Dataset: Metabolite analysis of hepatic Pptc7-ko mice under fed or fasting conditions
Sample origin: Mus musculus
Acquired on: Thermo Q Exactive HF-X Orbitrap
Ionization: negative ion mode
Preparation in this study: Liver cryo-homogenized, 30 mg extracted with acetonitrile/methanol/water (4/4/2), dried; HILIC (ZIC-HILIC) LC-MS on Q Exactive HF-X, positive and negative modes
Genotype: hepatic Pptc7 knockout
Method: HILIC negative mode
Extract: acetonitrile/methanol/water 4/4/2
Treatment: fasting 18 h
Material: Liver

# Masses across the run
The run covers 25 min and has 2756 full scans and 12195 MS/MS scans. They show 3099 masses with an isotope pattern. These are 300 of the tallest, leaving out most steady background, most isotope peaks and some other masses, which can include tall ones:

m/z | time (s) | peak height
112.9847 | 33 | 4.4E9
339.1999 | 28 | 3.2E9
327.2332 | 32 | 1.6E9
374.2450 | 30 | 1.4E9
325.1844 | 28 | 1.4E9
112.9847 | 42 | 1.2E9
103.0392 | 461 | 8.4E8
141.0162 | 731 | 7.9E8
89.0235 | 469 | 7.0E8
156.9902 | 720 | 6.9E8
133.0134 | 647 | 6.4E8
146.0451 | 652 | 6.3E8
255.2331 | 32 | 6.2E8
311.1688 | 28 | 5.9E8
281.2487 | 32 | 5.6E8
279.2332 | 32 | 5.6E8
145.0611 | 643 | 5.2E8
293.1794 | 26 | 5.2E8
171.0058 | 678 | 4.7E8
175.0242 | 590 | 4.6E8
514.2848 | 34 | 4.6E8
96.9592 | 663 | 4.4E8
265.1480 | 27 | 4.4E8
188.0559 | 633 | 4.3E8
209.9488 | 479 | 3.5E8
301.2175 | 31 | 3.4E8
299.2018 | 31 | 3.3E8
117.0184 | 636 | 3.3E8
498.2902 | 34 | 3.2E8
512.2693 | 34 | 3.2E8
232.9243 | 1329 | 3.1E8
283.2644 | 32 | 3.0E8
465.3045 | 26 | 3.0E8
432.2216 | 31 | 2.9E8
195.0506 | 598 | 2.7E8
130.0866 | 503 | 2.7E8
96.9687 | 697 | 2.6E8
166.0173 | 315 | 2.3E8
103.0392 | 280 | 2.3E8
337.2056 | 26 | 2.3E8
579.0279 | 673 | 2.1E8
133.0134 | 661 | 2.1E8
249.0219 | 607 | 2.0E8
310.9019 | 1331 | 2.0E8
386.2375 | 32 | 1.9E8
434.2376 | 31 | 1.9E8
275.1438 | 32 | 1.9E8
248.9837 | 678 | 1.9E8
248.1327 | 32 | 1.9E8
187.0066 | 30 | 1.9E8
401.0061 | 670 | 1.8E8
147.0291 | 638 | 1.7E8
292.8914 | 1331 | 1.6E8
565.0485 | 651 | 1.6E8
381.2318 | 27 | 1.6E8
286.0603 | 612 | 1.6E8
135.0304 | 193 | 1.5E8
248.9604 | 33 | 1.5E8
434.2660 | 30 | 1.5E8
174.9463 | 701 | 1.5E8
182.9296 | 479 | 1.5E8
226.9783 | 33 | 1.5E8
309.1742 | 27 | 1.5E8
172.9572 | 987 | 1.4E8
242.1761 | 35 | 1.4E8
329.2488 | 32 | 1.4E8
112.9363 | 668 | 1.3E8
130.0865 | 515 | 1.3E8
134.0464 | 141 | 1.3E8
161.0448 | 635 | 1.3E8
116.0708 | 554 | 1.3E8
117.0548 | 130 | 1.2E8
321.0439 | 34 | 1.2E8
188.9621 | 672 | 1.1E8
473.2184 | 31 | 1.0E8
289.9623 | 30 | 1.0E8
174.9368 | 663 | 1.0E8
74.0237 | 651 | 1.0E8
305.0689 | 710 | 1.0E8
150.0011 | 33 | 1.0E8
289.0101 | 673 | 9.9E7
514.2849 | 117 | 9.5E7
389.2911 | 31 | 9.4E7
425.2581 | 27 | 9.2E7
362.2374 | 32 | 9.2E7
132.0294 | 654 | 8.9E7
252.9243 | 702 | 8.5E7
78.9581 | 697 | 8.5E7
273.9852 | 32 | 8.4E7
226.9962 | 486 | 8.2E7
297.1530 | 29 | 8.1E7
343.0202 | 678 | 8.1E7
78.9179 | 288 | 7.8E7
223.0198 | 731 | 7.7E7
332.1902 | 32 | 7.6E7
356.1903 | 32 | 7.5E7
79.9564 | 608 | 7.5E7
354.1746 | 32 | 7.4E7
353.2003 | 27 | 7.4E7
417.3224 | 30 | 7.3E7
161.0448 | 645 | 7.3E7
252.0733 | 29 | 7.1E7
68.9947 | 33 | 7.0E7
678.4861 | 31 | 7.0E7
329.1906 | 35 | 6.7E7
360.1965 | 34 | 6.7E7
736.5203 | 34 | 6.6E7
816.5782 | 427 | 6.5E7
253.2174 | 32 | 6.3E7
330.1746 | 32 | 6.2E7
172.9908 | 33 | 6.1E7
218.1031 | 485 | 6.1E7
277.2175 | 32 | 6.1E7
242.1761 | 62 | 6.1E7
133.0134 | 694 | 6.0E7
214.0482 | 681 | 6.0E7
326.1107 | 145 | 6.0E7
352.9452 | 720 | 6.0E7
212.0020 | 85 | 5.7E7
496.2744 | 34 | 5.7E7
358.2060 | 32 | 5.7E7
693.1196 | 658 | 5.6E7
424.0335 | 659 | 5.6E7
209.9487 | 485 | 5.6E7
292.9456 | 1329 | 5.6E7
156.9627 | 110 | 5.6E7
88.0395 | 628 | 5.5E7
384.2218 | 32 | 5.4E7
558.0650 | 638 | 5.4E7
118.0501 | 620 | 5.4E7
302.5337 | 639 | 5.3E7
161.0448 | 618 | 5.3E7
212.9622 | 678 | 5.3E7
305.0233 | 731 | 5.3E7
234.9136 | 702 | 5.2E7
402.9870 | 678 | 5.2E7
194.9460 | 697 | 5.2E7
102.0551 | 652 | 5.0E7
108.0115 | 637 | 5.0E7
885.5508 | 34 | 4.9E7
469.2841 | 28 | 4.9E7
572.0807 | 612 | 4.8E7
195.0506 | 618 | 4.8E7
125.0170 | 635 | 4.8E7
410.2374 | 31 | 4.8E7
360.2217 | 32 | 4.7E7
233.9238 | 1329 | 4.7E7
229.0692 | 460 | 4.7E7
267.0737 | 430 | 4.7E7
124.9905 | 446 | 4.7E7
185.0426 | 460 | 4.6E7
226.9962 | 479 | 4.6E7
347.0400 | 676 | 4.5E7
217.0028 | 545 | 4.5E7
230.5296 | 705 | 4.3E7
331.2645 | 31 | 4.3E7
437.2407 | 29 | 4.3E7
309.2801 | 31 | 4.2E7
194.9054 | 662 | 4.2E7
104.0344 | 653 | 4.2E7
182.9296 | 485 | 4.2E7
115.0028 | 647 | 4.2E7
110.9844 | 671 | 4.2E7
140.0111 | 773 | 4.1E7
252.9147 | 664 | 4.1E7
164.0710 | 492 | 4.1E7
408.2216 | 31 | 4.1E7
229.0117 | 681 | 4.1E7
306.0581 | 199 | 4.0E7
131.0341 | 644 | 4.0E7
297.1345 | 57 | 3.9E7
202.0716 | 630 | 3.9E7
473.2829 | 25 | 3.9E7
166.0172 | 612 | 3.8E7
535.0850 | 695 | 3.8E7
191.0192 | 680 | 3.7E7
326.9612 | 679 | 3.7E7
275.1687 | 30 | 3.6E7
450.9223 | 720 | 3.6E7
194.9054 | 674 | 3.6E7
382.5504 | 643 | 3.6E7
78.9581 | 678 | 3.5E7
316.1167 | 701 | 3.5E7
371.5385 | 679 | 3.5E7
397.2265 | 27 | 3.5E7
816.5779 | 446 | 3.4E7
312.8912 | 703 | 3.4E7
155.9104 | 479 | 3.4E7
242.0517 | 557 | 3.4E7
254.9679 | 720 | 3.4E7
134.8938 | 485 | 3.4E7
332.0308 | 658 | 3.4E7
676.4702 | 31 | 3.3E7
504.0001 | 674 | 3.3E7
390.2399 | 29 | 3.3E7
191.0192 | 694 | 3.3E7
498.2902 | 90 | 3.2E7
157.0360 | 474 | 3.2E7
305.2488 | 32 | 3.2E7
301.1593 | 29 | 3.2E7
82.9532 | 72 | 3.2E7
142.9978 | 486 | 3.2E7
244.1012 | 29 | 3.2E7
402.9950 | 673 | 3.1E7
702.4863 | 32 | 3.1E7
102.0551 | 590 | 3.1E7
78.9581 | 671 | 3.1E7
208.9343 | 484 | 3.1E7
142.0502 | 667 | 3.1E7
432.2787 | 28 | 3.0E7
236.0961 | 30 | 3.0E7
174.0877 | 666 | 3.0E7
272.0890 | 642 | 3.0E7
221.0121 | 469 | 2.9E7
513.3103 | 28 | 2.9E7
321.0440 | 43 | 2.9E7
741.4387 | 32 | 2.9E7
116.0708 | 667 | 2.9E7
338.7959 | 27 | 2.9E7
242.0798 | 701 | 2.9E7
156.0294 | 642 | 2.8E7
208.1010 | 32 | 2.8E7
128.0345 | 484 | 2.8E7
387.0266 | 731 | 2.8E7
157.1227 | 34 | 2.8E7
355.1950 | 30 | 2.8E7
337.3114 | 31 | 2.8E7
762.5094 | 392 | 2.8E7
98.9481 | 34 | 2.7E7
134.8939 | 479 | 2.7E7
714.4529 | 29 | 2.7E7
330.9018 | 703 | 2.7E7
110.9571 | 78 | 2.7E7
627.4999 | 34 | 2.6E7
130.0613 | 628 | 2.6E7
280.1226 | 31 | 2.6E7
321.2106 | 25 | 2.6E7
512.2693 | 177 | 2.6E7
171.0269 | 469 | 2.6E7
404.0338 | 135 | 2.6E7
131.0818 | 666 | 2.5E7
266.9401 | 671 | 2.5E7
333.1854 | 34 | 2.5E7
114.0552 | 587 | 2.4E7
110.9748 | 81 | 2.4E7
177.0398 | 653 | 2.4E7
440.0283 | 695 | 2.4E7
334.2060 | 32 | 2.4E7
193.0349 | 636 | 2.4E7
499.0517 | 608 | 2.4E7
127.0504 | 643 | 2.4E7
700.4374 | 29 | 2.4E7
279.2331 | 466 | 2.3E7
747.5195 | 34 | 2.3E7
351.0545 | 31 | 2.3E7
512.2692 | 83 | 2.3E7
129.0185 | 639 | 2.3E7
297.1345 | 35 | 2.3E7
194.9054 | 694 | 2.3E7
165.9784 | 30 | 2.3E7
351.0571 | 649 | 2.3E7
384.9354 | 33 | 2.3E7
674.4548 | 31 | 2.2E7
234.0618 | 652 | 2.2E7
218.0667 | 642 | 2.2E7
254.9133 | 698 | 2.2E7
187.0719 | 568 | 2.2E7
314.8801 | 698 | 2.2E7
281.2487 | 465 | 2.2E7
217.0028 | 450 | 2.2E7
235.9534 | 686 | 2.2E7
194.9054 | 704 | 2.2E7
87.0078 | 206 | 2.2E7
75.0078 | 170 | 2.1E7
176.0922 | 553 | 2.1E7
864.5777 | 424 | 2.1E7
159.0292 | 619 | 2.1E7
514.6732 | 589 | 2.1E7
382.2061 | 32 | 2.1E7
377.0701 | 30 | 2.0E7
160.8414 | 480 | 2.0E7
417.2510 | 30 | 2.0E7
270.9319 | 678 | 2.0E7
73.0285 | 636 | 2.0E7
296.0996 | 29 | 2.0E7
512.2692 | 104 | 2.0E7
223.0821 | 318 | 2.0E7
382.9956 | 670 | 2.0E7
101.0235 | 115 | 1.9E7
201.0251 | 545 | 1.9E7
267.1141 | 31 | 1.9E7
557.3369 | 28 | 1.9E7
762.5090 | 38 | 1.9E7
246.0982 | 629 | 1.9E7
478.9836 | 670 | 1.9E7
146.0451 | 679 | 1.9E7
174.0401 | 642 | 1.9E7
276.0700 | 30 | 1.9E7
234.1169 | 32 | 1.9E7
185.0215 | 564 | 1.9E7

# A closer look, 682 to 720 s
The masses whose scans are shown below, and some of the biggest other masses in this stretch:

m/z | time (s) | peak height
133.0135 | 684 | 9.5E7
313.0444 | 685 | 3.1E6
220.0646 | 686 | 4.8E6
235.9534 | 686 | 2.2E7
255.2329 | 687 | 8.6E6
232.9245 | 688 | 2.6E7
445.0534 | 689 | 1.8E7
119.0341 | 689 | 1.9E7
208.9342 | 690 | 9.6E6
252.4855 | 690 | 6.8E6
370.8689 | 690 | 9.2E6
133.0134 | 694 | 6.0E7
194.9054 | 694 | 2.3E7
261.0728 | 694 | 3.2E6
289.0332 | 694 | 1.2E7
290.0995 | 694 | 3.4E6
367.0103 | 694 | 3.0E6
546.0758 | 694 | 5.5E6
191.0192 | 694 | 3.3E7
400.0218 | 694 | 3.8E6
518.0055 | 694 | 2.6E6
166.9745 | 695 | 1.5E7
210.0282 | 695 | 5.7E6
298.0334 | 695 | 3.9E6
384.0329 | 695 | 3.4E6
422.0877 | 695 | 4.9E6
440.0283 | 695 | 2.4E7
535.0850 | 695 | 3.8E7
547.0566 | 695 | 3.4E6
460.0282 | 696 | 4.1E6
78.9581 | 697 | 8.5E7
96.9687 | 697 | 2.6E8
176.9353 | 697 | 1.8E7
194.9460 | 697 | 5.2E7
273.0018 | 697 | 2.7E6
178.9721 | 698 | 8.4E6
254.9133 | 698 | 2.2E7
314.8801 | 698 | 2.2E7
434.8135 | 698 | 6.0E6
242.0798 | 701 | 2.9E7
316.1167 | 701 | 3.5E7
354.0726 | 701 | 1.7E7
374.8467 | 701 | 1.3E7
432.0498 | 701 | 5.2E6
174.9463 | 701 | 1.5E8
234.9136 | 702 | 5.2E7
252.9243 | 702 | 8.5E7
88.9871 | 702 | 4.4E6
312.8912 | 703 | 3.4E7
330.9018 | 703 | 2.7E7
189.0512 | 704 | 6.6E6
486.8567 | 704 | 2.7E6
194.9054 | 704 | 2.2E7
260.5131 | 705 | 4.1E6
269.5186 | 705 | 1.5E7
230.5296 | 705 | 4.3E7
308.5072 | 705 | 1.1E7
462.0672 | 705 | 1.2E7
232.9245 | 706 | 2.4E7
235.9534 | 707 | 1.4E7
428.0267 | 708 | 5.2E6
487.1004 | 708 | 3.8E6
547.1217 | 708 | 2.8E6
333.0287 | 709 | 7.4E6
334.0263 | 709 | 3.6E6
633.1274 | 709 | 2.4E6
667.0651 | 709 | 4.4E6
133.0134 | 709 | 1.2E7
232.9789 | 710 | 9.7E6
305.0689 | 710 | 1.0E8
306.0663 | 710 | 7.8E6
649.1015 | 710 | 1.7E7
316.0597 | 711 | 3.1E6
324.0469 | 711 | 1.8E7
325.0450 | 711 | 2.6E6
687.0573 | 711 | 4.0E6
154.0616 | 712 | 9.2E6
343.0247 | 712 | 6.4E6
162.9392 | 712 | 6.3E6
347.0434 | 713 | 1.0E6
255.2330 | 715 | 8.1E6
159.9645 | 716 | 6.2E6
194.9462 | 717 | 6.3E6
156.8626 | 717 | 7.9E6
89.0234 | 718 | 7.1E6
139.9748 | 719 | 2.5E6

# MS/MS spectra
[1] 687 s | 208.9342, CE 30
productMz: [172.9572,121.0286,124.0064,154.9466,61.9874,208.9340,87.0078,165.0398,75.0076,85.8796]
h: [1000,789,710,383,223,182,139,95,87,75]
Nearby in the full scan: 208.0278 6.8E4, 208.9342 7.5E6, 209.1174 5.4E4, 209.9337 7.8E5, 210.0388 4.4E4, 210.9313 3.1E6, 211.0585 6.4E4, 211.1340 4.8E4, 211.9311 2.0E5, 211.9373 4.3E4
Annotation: Reads as metal adduct ion.

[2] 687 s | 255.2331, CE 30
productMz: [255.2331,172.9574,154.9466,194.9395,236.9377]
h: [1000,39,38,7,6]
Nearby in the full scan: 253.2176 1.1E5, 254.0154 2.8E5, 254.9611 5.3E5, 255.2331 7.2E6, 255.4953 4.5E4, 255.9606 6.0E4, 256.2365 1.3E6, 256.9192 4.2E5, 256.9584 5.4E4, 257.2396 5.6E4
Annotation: Best ion formula, uncertain: C16H31O2-.

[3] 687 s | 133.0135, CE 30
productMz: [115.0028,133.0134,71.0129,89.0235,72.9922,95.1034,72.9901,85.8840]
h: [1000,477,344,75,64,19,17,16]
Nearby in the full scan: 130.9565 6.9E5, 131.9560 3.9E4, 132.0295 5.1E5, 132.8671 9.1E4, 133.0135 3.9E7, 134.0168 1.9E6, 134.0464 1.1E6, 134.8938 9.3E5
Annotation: [M-H]- of C4H6O5; probably Malic acid, O=C(O)CC(O)C(=O)O or a near isomer.
Peak assignments:
  71.0129 C3H3O2- (loss of CH2O3)
  72.9922 C2HO3- (loss of C2H4O2)
  89.0235 C3H5O3- (loss of CO2)
  115.0028 C4H3O4- (loss of H2O)
  133.0134 C4H5O5- precursor
Candidates for C4H6O5 [M-H]-, with the chance of each:
  Malic acid, O=C(O)CC(O)C(=O)O, p=0.36
  2,3-dihydroxy-4-oxobutanoic acid, O=CC(O)C(O)C(=O)O, p=0.09
  2,4,4-trihydroxybut-3-enoic acid, O=C(O)C(O)C=C(O)O, p=0.08
  3,4,4-trihydroxybut-2-enoic acid, O=C(O)C=C(O)C(O)O, p=0.04
  not listed, p=0.43

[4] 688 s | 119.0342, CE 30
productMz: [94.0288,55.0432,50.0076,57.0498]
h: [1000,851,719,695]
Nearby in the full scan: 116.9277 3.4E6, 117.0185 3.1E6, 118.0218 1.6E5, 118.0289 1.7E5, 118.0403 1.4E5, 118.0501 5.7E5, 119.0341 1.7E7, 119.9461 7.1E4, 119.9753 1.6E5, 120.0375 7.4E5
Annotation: Best ion formula, uncertain: C4H7O4-. Another ion of the same compound would help confirm this. Some main peaks are unassigned, so the spectrum may be mixed.

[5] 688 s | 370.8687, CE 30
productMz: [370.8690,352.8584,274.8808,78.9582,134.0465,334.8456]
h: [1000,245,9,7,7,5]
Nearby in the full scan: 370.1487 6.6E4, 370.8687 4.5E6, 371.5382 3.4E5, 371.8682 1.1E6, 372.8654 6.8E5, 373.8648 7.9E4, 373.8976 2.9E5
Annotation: Reads as inorganic or metal-containing ion.

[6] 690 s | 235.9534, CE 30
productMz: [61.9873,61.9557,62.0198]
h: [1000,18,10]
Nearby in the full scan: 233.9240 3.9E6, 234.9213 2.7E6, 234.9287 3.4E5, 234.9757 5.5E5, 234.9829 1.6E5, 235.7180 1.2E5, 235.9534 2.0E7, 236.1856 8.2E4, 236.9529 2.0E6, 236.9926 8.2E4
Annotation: Reads as inorganic or metal-containing ion. A better scan would help confirm this.

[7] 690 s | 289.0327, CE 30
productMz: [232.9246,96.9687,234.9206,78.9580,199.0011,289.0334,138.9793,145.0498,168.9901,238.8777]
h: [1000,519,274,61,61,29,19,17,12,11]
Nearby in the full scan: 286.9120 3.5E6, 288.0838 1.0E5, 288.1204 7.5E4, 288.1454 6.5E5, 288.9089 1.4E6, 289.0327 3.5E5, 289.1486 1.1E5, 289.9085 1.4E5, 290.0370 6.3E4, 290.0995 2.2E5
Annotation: Composition C7H14O10P-; not identified further. Another ion of the same compound would help confirm this. Some main peaks are unassigned, so the spectrum may be mixed. The spectrum may be mixed.

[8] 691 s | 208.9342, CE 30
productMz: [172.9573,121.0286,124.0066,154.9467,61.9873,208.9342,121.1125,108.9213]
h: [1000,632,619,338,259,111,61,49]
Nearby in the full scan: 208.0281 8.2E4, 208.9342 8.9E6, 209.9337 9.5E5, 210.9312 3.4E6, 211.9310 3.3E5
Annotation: Reads as metal adduct ion.

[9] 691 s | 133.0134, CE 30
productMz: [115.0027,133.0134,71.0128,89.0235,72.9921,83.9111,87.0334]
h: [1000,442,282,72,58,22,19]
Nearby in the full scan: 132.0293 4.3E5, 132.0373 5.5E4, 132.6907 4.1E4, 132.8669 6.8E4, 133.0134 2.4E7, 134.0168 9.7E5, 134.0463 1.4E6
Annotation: [M-H]- of C4H6O5; probably Malic acid, O=C(O)CC(O)C(=O)O or a near isomer.
Peak assignments:
  71.0128 C3H3O2- (loss of CH2O3)
  72.9921 C2HO3- (loss of C2H4O2)
  89.0235 C3H5O3- (loss of CO2)
  115.0027 C4H3O4- (loss of H2O)
  133.0134 C4H5O5- precursor
Candidates for C4H6O5 [M-H]-, with the chance of each:
  Malic acid, O=C(O)CC(O)C(=O)O, p=0.36
  2,3-dihydroxy-4-oxobutanoic acid, O=CC(O)C(O)C(=O)O, p=0.09
  2,4,4-trihydroxybut-3-enoic acid, O=C(O)C(O)C=C(O)O, p=0.08
  3,4,4-trihydroxybut-2-enoic acid, O=C(O)C=C(O)C(O)O, p=0.04
  not listed, p=0.43

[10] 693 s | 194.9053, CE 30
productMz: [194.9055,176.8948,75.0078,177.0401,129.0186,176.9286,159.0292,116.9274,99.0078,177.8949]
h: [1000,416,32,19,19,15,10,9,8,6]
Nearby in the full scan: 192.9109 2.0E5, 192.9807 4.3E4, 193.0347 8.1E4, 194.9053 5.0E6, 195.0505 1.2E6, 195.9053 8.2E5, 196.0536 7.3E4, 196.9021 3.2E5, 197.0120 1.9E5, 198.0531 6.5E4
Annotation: Reads as inorganic or metal-containing ion. A better scan would help confirm this.

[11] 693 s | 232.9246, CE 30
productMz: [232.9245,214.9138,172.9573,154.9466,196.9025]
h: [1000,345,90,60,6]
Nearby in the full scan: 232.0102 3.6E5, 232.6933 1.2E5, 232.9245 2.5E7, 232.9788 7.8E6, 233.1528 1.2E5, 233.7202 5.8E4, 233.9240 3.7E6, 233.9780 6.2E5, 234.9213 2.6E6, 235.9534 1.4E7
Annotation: Reads as inorganic or metal-containing ion.

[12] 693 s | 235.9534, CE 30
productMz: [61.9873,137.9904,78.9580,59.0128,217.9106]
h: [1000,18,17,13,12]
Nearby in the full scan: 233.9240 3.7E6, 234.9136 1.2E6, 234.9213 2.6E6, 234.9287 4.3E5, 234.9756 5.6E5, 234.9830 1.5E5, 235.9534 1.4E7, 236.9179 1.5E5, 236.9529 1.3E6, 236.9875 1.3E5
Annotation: Reads as inorganic or metal-containing ion. A better scan would help confirm this.

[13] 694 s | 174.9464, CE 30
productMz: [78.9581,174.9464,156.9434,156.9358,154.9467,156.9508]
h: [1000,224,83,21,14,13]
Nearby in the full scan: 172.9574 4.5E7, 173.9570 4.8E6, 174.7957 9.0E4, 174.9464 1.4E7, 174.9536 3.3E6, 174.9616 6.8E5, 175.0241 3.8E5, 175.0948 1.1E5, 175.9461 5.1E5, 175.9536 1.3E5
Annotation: Reads as inorganic or metal-containing ion.

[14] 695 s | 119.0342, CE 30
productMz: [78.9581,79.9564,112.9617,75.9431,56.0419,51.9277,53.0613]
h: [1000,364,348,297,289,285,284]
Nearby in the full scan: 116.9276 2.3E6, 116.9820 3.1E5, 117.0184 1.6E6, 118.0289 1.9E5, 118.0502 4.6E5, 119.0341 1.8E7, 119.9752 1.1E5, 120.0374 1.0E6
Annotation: Best ion formula, uncertain: C4H7O4-. Another ion of the same compound would help confirm this. Some main peaks are unassigned, so the spectrum may be mixed.

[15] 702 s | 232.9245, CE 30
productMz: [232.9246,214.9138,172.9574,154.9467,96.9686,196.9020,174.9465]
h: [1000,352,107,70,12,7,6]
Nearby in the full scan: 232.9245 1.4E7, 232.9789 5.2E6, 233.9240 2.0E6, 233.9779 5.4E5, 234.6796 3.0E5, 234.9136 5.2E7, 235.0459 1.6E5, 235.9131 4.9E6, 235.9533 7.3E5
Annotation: Reads as inorganic or metal-containing ion.

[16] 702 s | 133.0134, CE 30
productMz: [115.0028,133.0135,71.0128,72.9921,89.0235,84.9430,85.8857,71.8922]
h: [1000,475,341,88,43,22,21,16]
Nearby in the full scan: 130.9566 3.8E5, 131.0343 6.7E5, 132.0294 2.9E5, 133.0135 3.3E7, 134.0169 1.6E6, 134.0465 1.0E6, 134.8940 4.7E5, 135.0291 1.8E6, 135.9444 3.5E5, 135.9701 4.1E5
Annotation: [M-H]- of C4H6O5; probably Malic acid, O=C(O)CC(O)C(=O)O or a near isomer.
Peak assignments:
  71.0128 C3H3O2- (loss of CH2O3)
  72.9921 C2HO3- (loss of C2H4O2)
  89.0235 C3H5O3- (loss of CO2)
  115.0028 C4H3O4- (loss of H2O)
  133.0135 C4H5O5- precursor
Candidates for C4H6O5 [M-H]-, with the chance of each:
  Malic acid, O=C(O)CC(O)C(=O)O, p=0.36
  2,3-dihydroxy-4-oxobutanoic acid, O=CC(O)C(O)C(=O)O, p=0.09
  2,4,4-trihydroxybut-3-enoic acid, O=C(O)C(O)C=C(O)O, p=0.08
  3,4,4-trihydroxybut-2-enoic acid, O=C(O)C=C(O)C(O)O, p=0.04
  not listed, p=0.43

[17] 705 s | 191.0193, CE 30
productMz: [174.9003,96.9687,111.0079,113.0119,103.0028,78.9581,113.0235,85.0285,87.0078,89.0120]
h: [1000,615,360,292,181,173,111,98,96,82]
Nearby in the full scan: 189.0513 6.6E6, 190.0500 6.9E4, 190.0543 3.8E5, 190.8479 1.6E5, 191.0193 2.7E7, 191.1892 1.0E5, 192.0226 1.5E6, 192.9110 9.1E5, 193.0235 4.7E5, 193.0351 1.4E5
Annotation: Composition C6H7O7-; not identified further. Some main peaks are unassigned, so the spectrum may be mixed.

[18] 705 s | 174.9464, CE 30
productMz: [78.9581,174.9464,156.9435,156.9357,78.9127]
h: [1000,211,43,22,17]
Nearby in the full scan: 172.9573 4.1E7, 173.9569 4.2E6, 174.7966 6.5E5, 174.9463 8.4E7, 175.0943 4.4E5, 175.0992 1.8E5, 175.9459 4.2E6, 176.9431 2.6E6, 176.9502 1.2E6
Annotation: Reads as inorganic or metal-containing ion.

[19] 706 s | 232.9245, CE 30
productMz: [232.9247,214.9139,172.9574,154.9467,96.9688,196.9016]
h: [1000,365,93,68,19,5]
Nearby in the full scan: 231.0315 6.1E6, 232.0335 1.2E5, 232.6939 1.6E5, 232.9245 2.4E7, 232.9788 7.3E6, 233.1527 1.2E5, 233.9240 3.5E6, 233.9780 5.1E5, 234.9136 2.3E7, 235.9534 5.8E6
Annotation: Reads as inorganic or metal-containing ion.

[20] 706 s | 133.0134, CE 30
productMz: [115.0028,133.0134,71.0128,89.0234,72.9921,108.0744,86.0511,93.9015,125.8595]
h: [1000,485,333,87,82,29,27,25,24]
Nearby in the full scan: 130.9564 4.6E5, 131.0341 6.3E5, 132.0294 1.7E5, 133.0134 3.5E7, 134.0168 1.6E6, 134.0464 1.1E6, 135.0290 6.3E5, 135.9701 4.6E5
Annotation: [M-H]- of C4H6O5; probably Malic acid, O=C(O)CC(O)C(=O)O or a near isomer.
Peak assignments:
  71.0128 C3H3O2- (loss of CH2O3)
  72.9921 C2HO3- (loss of C2H4O2)
  89.0234 C3H5O3- (loss of CO2)
  115.0028 C4H3O4- (loss of H2O)
  133.0134 C4H5O5- precursor
Candidates for C4H6O5 [M-H]-, with the chance of each:
  Malic acid, O=C(O)CC(O)C(=O)O, p=0.36
  2,3-dihydroxy-4-oxobutanoic acid, O=CC(O)C(O)C(=O)O, p=0.09
  2,4,4-trihydroxybut-3-enoic acid, O=C(O)C(O)C=C(O)O, p=0.08
  3,4,4-trihydroxybut-2-enoic acid, O=C(O)C=C(O)C(O)O, p=0.04
  not listed, p=0.43

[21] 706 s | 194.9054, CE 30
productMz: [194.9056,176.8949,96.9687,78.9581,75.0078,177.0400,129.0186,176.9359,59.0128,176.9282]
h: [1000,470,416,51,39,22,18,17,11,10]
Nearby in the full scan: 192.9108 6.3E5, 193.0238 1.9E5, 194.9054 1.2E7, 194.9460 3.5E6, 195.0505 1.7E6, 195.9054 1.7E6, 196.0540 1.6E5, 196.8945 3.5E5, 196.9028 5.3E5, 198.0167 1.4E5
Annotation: Reads as inorganic or metal-containing ion.

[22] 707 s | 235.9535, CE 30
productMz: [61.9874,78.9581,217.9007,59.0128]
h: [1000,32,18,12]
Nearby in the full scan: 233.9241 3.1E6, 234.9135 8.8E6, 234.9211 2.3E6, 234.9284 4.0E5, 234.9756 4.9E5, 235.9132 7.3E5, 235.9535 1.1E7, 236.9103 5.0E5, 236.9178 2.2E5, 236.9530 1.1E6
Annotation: Reads as inorganic or metal-containing ion.

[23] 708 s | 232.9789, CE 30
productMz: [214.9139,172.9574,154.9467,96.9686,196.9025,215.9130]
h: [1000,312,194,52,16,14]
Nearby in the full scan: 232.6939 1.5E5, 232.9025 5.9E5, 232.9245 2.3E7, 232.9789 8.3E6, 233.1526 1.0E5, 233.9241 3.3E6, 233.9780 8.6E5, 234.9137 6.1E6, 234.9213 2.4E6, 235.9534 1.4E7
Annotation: Reads as inorganic or metal-containing ion. The spectrum may be mixed.

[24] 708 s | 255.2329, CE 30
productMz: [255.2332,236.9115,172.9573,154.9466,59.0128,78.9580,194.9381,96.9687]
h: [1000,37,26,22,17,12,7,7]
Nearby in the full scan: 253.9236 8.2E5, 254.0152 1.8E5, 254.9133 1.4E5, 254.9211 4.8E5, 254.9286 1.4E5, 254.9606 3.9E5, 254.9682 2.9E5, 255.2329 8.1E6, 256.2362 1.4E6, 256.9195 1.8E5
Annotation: Best ion formula, uncertain: C16H31O2-.

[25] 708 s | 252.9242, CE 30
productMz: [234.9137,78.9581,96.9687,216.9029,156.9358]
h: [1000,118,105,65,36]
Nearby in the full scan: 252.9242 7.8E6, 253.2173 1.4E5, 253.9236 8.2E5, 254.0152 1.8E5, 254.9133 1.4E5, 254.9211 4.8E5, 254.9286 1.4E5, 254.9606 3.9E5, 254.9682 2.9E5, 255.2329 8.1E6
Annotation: Reads as inorganic or metal-containing ion.

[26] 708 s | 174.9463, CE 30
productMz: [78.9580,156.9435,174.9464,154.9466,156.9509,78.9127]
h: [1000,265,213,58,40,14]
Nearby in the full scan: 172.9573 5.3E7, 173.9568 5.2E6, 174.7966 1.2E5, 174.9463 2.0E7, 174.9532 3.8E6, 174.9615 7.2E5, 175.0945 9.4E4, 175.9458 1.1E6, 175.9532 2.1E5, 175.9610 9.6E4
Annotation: Reads as inorganic or metal-containing ion.

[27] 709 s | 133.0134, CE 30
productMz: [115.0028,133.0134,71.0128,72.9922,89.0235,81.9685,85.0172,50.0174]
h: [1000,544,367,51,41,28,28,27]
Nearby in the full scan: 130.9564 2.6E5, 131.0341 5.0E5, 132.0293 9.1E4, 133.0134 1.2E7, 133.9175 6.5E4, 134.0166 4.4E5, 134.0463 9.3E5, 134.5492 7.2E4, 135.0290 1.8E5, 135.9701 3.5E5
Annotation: [M-H]- of C4H6O5; probably Malic acid, O=C(O)CC(O)C(=O)O or a near isomer.
Peak assignments:
  71.0128 C3H3O2- (loss of CH2O3)
  72.9922 C2HO3- (loss of C2H4O2)
  89.0235 C3H5O3- (loss of CO2)
  115.0028 C4H3O4- (loss of H2O)
  133.0134 C4H5O5- precursor
Candidates for C4H6O5 [M-H]-, with the chance of each:
  Malic acid, O=C(O)CC(O)C(=O)O, p=0.36
  2,3-dihydroxy-4-oxobutanoic acid, O=CC(O)C(O)C(=O)O, p=0.09
  2,4,4-trihydroxybut-3-enoic acid, O=C(O)C(O)C=C(O)O, p=0.08
  3,4,4-trihydroxybut-2-enoic acid, O=C(O)C=C(O)C(O)O, p=0.04
  not listed, p=0.43

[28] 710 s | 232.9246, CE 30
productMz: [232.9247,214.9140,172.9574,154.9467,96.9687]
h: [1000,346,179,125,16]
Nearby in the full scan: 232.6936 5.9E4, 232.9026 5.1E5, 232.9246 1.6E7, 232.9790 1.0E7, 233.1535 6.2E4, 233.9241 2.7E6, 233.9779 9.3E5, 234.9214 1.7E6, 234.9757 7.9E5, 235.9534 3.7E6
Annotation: Reads as inorganic or metal-containing ion.

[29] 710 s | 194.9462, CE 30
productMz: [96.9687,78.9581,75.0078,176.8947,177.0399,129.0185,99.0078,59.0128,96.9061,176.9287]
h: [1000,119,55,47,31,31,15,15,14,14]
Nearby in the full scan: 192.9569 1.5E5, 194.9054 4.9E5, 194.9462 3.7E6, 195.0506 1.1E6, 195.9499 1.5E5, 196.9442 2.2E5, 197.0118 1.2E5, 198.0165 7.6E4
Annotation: Likely salt cluster ion: C2H5O6PK-.

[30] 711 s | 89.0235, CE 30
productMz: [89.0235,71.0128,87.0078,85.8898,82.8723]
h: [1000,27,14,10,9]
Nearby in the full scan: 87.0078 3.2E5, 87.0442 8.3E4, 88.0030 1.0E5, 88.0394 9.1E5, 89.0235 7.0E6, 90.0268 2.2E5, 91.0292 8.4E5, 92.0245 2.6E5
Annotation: Likely formula C3H6O3 ([M-H]-, ion C3H5O3-).

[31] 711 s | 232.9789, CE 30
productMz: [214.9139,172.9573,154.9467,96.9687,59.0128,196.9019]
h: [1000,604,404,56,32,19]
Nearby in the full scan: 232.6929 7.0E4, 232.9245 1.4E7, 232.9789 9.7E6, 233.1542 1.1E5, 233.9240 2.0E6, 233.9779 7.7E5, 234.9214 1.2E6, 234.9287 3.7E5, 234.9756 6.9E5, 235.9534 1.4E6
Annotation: Reads as inorganic or metal-containing ion. The spectrum may be mixed.

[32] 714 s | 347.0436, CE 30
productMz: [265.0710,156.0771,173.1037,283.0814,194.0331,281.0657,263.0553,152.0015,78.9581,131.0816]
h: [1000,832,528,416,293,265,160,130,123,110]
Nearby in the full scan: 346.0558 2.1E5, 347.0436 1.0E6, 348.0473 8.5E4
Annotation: Reads as inorganic or metal-containing ion. A better scan would help confirm this.

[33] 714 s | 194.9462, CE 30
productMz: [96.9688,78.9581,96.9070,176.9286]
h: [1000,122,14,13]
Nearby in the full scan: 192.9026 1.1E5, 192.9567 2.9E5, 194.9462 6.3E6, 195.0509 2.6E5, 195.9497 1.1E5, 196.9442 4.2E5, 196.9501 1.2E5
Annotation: Reads as inorganic or metal-containing ion. A better scan would help confirm this.

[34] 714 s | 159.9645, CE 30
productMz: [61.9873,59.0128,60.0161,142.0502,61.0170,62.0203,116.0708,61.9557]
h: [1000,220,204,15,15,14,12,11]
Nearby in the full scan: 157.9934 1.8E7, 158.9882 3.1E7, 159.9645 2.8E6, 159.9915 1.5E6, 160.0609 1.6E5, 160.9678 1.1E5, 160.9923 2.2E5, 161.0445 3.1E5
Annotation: Likely salt cluster ion: C2H3NO5K-.

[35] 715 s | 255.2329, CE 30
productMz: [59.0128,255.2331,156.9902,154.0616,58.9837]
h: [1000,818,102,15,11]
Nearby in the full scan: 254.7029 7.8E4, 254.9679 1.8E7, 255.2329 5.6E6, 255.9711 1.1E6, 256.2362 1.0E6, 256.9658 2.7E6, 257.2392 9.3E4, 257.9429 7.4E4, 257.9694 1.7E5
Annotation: Likely formula C16H32O2 ([M-H]-, ion C16H31O2-). The spectrum may be mixed.
Peak assignments:
  59.0128 C2H3O2- (loss of C14H28)
  255.2331 C16H31O2- precursor
Candidates for C16H32O2 [M-H]-, with the chance of each:
  Tetradecyl acetate, CCCCCCCCCCCCCCOC(C)=O, p=0.26
  tetradecan-2-yl acetate, CCCCCCCCCCCCC(C)OC(C)=O, p=0.05
  tetradecan-7-yl acetate, CCCCCCCC(CCCCCC)OC(C)=O, p=0.03
  not listed, p=0.66

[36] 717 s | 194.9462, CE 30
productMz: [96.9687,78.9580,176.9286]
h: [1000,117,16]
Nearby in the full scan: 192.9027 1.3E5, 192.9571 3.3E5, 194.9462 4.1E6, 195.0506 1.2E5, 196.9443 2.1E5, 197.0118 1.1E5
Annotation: Reads as inorganic or metal-containing ion. A better scan would help confirm this.

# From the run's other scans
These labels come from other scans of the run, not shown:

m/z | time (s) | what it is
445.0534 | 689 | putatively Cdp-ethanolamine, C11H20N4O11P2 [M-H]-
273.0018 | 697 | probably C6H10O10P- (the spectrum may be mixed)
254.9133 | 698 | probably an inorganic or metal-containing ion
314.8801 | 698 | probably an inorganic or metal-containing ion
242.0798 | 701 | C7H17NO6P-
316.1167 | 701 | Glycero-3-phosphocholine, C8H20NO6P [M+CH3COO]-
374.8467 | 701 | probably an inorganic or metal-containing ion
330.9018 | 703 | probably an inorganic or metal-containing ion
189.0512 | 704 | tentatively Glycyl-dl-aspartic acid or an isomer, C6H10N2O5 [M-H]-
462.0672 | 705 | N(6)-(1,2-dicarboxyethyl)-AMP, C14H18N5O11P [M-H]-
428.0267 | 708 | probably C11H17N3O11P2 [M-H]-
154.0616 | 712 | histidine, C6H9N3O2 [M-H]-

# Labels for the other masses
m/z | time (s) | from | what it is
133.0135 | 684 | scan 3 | likely Malic acid or an isomer, C4H6O5 [M-H]-
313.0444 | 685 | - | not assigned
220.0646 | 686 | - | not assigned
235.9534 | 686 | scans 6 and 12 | probably an inorganic or metal-containing ion
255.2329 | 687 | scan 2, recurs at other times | tentatively C16H31O2- (perhaps background, or a peak's tail)
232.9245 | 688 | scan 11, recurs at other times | probably an inorganic or metal-containing ion (perhaps background, or a peak's tail)
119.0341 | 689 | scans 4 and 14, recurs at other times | tentatively C4H7O4- (the spectrum may be mixed) (perhaps background, or a peak's tail)
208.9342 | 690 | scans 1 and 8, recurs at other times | probably a metal adduct ion (perhaps background, or a peak's tail)
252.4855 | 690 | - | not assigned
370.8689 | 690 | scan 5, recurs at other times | probably an inorganic or metal-containing ion (perhaps background, or a peak's tail)
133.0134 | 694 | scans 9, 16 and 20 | likely Malic acid or an isomer, C4H6O5 [M-H]-
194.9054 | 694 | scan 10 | probably an inorganic or metal-containing ion
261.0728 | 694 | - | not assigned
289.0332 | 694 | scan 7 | probably C7H14O10P- (the spectrum may be mixed)
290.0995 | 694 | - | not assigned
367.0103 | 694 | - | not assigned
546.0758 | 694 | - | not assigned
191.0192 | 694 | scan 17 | probably C6H7O7- (the spectrum may be mixed)
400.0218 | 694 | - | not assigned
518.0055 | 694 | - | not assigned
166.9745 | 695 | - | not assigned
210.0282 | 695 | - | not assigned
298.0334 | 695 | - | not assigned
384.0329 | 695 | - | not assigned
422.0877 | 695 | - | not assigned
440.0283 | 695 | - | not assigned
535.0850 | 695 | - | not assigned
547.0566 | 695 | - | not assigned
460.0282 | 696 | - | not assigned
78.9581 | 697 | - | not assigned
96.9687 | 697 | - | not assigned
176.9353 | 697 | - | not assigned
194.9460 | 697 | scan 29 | probably a salt cluster ion
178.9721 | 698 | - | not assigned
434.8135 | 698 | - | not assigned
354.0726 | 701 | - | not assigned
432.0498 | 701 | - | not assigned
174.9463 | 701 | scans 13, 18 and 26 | probably an inorganic or metal-containing ion
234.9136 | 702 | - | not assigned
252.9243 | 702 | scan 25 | probably an inorganic or metal-containing ion
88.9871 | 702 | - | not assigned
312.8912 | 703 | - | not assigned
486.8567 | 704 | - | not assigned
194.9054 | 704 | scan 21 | probably an inorganic or metal-containing ion
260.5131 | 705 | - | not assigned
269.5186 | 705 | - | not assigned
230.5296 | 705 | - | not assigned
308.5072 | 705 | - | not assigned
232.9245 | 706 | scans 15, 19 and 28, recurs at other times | probably an inorganic or metal-containing ion (perhaps background, or a peak's tail)
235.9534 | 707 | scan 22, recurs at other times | probably an inorganic or metal-containing ion (perhaps background, or a peak's tail)
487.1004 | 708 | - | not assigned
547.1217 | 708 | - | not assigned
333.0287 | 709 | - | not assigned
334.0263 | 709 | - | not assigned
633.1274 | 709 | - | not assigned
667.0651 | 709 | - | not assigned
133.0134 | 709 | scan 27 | likely Malic acid or an isomer, C4H6O5 [M-H]-
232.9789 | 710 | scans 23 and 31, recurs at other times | probably an inorganic or metal-containing ion (perhaps background, or a peak's tail)
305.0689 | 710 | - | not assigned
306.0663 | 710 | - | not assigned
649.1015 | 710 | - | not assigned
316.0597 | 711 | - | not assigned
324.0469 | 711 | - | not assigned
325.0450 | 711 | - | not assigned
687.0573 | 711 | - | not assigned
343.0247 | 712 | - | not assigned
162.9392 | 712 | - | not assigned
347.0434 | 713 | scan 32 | probably an inorganic or metal-containing ion
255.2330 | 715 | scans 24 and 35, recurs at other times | probably C16H32O2 [M-H]- (the spectrum may be mixed) (perhaps background, or a peak's tail)
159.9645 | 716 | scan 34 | probably a salt cluster ion
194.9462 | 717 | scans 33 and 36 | probably an inorganic or metal-containing ion
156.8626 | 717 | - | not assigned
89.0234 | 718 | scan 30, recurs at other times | probably C3H6O3 [M-H]- (perhaps background, or a peak's tail)
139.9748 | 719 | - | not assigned